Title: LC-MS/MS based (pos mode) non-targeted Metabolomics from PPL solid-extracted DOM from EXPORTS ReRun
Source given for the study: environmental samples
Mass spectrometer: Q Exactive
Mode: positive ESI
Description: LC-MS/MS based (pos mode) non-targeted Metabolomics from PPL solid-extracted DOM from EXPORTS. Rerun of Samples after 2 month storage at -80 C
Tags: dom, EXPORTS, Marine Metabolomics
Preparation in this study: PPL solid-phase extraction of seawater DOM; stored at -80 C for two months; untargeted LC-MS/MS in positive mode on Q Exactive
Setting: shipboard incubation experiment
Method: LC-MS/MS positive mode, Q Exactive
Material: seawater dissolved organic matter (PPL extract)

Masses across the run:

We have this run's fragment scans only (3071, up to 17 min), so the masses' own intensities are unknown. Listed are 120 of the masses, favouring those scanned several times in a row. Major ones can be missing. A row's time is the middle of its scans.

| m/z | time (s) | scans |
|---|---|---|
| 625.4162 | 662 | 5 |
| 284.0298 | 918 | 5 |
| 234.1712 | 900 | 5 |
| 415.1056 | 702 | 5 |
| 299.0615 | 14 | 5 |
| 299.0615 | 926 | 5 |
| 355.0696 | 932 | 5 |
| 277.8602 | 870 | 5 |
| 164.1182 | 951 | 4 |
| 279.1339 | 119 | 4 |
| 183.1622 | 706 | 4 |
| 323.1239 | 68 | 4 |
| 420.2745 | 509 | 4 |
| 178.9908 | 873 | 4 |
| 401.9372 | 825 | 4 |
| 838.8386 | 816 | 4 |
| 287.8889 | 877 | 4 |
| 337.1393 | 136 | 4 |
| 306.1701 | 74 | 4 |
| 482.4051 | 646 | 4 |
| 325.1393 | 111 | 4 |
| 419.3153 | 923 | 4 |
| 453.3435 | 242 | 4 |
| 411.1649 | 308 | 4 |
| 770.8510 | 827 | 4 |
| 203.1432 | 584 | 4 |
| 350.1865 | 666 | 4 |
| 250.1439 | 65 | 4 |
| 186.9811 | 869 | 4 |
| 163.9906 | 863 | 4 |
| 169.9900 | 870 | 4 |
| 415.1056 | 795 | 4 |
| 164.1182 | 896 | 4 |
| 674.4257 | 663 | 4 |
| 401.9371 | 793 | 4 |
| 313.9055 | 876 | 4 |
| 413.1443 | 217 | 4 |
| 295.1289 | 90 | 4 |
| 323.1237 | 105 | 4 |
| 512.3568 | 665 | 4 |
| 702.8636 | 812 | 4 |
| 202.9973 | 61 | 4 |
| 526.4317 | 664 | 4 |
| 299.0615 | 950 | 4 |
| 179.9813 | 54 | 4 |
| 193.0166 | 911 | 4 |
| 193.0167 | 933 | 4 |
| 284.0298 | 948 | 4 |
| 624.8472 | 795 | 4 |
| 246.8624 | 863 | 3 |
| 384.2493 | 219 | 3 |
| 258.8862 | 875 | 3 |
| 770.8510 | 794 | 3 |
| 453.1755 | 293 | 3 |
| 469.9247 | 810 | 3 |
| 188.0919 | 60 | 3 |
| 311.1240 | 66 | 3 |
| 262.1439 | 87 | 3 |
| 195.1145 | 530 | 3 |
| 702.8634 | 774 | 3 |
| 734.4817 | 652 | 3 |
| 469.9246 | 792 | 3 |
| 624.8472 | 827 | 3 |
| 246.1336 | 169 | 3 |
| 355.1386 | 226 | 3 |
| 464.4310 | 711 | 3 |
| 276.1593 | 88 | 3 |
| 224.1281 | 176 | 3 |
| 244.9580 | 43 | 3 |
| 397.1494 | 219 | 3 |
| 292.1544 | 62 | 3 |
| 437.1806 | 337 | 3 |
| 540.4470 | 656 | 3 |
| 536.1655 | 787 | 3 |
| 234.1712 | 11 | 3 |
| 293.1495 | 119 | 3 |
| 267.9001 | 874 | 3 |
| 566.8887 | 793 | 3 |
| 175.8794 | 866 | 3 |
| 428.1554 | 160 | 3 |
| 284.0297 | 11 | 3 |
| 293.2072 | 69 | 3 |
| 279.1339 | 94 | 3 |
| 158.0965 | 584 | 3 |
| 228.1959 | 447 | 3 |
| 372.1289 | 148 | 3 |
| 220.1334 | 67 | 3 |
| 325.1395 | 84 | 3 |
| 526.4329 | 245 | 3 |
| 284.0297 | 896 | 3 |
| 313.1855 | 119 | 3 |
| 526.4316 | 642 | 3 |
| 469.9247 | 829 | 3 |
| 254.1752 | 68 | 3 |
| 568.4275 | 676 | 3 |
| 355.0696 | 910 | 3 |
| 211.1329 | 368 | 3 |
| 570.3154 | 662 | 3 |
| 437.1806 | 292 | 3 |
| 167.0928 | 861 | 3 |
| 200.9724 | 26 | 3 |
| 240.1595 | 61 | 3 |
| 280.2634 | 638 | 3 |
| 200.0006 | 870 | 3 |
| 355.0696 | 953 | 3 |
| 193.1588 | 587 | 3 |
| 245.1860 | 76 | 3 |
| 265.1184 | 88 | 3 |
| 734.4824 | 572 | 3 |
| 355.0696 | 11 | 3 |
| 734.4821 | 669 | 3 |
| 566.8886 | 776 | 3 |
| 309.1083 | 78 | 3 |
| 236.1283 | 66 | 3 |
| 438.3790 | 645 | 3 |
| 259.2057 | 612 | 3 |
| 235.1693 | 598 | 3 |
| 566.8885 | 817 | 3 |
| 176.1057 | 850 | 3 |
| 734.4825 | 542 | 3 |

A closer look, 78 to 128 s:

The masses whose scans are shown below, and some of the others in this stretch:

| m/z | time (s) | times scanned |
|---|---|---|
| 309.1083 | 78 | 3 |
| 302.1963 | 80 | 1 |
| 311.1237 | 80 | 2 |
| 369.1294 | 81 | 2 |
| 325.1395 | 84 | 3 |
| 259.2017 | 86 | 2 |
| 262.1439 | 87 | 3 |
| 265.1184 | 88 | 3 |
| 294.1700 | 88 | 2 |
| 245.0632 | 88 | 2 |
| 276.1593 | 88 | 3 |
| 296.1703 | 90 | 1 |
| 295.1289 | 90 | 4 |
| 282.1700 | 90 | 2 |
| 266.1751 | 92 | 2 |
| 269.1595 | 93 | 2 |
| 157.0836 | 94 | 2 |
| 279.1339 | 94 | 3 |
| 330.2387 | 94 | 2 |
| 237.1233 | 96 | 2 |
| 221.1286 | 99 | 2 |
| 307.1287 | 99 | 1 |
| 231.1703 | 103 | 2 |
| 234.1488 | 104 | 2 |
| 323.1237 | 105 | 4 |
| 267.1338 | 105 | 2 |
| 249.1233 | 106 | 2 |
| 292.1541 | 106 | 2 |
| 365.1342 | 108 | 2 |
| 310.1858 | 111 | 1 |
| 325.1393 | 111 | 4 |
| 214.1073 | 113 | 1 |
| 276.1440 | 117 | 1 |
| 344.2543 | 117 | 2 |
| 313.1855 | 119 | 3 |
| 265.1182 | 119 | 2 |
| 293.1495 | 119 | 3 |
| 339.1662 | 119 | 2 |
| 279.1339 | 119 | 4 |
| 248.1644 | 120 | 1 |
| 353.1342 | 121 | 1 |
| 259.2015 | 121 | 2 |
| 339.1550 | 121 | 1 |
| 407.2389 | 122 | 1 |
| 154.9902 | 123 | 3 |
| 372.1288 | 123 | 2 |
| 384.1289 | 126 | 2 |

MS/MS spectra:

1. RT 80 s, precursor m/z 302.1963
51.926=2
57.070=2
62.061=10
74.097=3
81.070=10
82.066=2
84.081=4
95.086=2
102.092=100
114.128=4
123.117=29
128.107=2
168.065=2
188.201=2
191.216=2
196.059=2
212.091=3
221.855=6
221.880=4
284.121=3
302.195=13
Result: Ion C15H28NO5+, likely [M+H]+ of C15H27NO5; structure open. Estimated probability 0.96.
Chance of each structure for C15H27NO5 [M+H]+: CC1(C)CC(OC(=O)CCC(=O)O)CC(C)(C)N1CCO (0.51); something else (0.49)

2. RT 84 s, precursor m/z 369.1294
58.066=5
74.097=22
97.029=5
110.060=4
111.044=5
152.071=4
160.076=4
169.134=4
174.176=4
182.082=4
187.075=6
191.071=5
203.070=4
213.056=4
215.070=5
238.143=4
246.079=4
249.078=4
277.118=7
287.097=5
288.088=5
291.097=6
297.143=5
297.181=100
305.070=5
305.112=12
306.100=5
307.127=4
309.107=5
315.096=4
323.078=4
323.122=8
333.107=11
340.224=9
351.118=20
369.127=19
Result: Ion formula probably C16H21N2O8+. Another ion of the same compound would help confirm this.

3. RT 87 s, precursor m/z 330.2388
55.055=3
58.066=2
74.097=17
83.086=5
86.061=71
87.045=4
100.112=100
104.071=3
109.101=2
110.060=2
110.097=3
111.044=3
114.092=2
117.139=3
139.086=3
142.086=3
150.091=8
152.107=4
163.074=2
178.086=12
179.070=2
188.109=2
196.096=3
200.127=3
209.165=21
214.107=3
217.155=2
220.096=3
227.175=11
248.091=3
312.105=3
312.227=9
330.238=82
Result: Ion C16H32N3O4+, likely [M+H]+ of C16H31N3O4; structure open. Estimated probability 0.98. Likely class: Carboxylic acids and derivatives.
Chance of each structure for C16H31N3O4 [M+H]+: NCCCCCCNC(=O)CCCCC(=O)NCCCC(=O)O (in silico) (0.16); something else (0.84)

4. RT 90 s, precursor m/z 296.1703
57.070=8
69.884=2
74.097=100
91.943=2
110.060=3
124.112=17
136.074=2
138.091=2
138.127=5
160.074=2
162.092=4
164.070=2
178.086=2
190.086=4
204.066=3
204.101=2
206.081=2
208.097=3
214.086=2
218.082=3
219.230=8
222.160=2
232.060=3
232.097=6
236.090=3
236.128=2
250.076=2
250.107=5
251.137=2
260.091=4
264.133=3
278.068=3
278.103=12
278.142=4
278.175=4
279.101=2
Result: Small ions: 74.097 C4H12N+, 57.070 C4H9+. Tentative formulas, best first: C12H26NO7+, score 0.45.

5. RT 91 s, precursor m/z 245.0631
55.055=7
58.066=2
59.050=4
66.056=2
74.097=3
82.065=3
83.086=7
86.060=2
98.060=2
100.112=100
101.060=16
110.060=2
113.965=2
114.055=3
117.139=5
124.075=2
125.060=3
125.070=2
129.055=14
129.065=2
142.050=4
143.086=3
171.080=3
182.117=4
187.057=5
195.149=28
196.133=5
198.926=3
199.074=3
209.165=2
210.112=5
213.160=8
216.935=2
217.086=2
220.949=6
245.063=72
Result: Small ions: 129.055 C6H9O3+, 101.060 C5H9O2+.

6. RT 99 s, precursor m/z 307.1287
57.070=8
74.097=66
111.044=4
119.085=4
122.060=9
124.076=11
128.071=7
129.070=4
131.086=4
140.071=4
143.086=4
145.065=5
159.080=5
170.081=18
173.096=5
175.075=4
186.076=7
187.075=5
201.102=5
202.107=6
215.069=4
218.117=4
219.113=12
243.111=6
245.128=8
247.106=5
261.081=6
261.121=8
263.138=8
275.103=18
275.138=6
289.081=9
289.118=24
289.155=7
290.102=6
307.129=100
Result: Ion formula probably C15H19N2O5+. Estimated probability 0.80.

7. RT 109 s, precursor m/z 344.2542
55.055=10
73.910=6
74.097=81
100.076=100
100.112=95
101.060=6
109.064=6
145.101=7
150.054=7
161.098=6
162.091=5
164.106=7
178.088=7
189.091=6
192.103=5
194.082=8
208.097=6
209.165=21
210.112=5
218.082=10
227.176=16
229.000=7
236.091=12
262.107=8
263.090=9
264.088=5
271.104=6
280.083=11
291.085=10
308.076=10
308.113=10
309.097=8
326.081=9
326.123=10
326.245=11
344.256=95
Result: Ion C17H34N3O4+, likely [M+H]+ of C17H33N3O4; structure open. Estimated probability 0.94.

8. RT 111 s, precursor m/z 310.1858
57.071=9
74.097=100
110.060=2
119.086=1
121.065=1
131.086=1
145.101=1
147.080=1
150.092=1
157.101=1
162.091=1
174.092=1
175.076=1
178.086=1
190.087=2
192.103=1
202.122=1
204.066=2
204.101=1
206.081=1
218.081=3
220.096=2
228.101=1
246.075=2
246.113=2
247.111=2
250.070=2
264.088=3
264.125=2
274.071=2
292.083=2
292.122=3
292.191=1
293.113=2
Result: Small ions: 74.097 C4H12N+, 57.071 C4H9+. Tentative formulas, best first: C13H28NO7+, score 0.52.

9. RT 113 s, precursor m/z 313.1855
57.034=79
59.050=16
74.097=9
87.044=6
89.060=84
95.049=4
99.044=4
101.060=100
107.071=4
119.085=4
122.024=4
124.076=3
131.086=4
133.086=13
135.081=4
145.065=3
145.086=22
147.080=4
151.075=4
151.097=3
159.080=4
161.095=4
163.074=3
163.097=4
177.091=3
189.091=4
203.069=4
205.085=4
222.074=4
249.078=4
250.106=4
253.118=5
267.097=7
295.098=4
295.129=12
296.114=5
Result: Ion C13H29O8+, likely [M+H]+ of C13H28O8; structure open. Estimated probability 0.96. Likely class: Glycerolipids.
Chance of each structure for C13H28O8 [M+H]+: OCCOCCOCCOCC(O)COCCOCCO (in silico) (0.13); OCCOCCOCCOCC(CO)OCCOCCO (0.08); OCCOCCOCC(COCCO)OCCOCCO (0.04); pentaerythritol ethoxylate (3/4 EO/OH), OCCOCC(COCCO)(COCCO)COCCO (0.03); something else (0.72)

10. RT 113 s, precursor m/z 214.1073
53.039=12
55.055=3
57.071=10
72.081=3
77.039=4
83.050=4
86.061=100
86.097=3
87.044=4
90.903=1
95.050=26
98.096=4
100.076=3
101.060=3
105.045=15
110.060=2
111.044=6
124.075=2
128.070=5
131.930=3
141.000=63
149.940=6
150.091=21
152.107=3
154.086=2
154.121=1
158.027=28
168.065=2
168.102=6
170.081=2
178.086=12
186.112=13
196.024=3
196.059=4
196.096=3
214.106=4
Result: Ion formula C10H16NO4+; adduct and structure open. Estimated probability 1.00. Likely class: Carboxylic acids and derivatives.

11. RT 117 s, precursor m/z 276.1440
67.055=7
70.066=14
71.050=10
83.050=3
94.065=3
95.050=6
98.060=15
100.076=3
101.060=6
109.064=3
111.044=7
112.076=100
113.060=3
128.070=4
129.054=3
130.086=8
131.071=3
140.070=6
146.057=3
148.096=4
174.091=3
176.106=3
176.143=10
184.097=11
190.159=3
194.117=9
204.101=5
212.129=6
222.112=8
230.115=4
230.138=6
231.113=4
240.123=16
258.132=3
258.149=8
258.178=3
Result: Ion C12H22NO6+, likely [M+H]+ of C12H21NO6; structure open. Estimated probability 0.90.

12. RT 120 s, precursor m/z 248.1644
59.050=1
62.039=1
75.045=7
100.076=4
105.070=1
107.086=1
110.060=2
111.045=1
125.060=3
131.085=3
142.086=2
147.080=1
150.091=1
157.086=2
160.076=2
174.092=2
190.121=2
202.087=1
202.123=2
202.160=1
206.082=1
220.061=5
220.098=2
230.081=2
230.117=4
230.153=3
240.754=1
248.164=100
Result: Ion formula C15H22NO2+; adduct and structure open. Estimated probability 1.00.

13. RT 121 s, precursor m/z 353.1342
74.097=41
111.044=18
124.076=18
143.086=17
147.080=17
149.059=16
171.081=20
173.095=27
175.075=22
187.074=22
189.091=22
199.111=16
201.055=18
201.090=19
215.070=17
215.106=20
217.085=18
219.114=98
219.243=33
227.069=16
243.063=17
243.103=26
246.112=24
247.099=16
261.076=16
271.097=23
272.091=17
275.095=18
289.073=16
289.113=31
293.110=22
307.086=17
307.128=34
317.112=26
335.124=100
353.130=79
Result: Losses from the precursor: H2O to 335.124. Ion formula probably C16H21N2O7+. A better scan would help confirm this. Estimated probability 0.71.

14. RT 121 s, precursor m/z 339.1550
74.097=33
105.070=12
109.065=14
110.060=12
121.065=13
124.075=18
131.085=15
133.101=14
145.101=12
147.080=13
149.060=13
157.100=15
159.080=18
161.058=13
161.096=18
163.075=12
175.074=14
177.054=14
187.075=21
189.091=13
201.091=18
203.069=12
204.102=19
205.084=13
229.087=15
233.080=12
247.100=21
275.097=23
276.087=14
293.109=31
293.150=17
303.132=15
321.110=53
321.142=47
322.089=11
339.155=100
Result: Losses from the precursor: CH2O2 to 293.150. Ion formula probably C16H23N2O6+. Another ion of the same compound would help confirm this.

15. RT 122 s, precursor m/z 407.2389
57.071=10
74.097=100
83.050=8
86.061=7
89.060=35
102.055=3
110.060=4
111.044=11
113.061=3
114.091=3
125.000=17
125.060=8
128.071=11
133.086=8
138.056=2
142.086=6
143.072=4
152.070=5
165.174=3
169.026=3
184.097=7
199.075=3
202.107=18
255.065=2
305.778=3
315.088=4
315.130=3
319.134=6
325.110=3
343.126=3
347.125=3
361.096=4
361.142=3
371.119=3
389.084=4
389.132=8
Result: Ion formula probably C18H35N2O8+. Another ion of the same compound would help confirm this. Estimated probability 0.60.

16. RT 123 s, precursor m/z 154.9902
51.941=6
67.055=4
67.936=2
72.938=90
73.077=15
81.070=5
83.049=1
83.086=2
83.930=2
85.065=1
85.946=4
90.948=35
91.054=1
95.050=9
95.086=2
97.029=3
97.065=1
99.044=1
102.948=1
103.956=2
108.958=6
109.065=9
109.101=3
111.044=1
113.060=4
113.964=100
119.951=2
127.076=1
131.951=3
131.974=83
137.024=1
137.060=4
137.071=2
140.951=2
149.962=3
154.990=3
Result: Likely inorganic or metal-containing ion. Estimated probability 0.80.

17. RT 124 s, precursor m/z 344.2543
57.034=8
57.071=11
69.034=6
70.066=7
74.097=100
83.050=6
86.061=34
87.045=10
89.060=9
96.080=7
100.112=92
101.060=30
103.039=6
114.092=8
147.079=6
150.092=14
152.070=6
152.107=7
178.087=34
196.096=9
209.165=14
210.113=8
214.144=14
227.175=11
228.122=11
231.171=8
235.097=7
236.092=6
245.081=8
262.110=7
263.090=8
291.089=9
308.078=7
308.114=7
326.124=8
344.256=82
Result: Ion C17H34N3O4+, likely [M+H]+ of C17H33N3O4; structure open. Estimated probability 0.80.

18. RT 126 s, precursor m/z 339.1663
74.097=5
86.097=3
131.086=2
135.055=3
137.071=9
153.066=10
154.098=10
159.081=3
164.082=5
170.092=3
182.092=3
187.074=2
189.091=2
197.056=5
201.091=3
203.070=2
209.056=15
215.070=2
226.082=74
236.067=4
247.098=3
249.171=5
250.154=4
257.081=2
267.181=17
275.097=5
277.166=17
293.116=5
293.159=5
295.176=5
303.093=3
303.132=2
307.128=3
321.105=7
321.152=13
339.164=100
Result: Small ions: 154.098 C7H12N3O+, 153.066 C7H9N2O2+, 74.097 C4H12N+. Tentative formulas, best first: C15H23N4O5+, score 0.80. The first would be C15H22N4O5 as [M+H]+.

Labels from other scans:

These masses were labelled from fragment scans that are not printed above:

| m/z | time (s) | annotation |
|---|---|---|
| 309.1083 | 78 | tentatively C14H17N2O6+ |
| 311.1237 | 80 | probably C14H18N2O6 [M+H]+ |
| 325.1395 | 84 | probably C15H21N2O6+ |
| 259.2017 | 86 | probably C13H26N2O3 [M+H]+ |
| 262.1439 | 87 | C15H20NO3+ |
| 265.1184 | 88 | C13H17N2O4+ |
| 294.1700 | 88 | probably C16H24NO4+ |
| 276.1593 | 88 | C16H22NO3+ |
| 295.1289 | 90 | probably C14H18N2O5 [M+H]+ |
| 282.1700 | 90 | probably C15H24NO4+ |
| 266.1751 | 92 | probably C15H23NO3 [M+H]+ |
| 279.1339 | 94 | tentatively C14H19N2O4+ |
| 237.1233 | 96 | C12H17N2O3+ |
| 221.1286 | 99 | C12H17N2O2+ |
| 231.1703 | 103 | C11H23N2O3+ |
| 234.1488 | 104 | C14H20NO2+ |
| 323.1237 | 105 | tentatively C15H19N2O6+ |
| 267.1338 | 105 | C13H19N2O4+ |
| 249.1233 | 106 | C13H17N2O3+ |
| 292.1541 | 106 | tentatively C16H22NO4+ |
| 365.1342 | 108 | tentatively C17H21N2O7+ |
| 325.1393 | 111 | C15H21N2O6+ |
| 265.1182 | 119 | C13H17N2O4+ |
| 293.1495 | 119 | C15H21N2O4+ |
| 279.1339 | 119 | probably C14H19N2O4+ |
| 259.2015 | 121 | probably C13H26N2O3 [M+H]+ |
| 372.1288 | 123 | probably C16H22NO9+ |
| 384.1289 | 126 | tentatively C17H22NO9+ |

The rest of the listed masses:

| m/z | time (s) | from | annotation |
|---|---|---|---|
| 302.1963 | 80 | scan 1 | probably C15H27NO5 [M+H]+ |
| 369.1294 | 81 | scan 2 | tentatively C16H21N2O8+ |
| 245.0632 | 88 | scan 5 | no label |
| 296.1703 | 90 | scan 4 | no label |
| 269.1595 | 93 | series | likely a PEG-type polymer or detergent, one of a series 44.026 Da apart in neutral mass |
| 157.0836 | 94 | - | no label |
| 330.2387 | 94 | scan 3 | probably C16H31N3O4 [M+H]+ |
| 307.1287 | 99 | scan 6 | tentatively C15H19N2O5+ |
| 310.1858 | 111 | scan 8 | no label |
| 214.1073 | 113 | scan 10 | C10H16NO4+ |
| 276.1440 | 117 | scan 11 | probably C12H21NO6 [M+H]+ |
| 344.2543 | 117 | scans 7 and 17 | probably C17H33N3O4 [M+H]+ |
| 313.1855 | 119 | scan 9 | probably C13H28O8 [M+H]+, in a PEG-type series, so probably a contaminant |
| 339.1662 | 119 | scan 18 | no label |
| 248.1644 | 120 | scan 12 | C15H22NO2+ |
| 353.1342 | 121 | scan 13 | tentatively C16H21N2O7+ |
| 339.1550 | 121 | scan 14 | tentatively C16H23N2O6+ |
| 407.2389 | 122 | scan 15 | tentatively C18H35N2O8+ |
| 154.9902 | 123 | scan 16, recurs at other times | probably an inorganic or metal-containing ion (perhaps background, or a peak's tail) |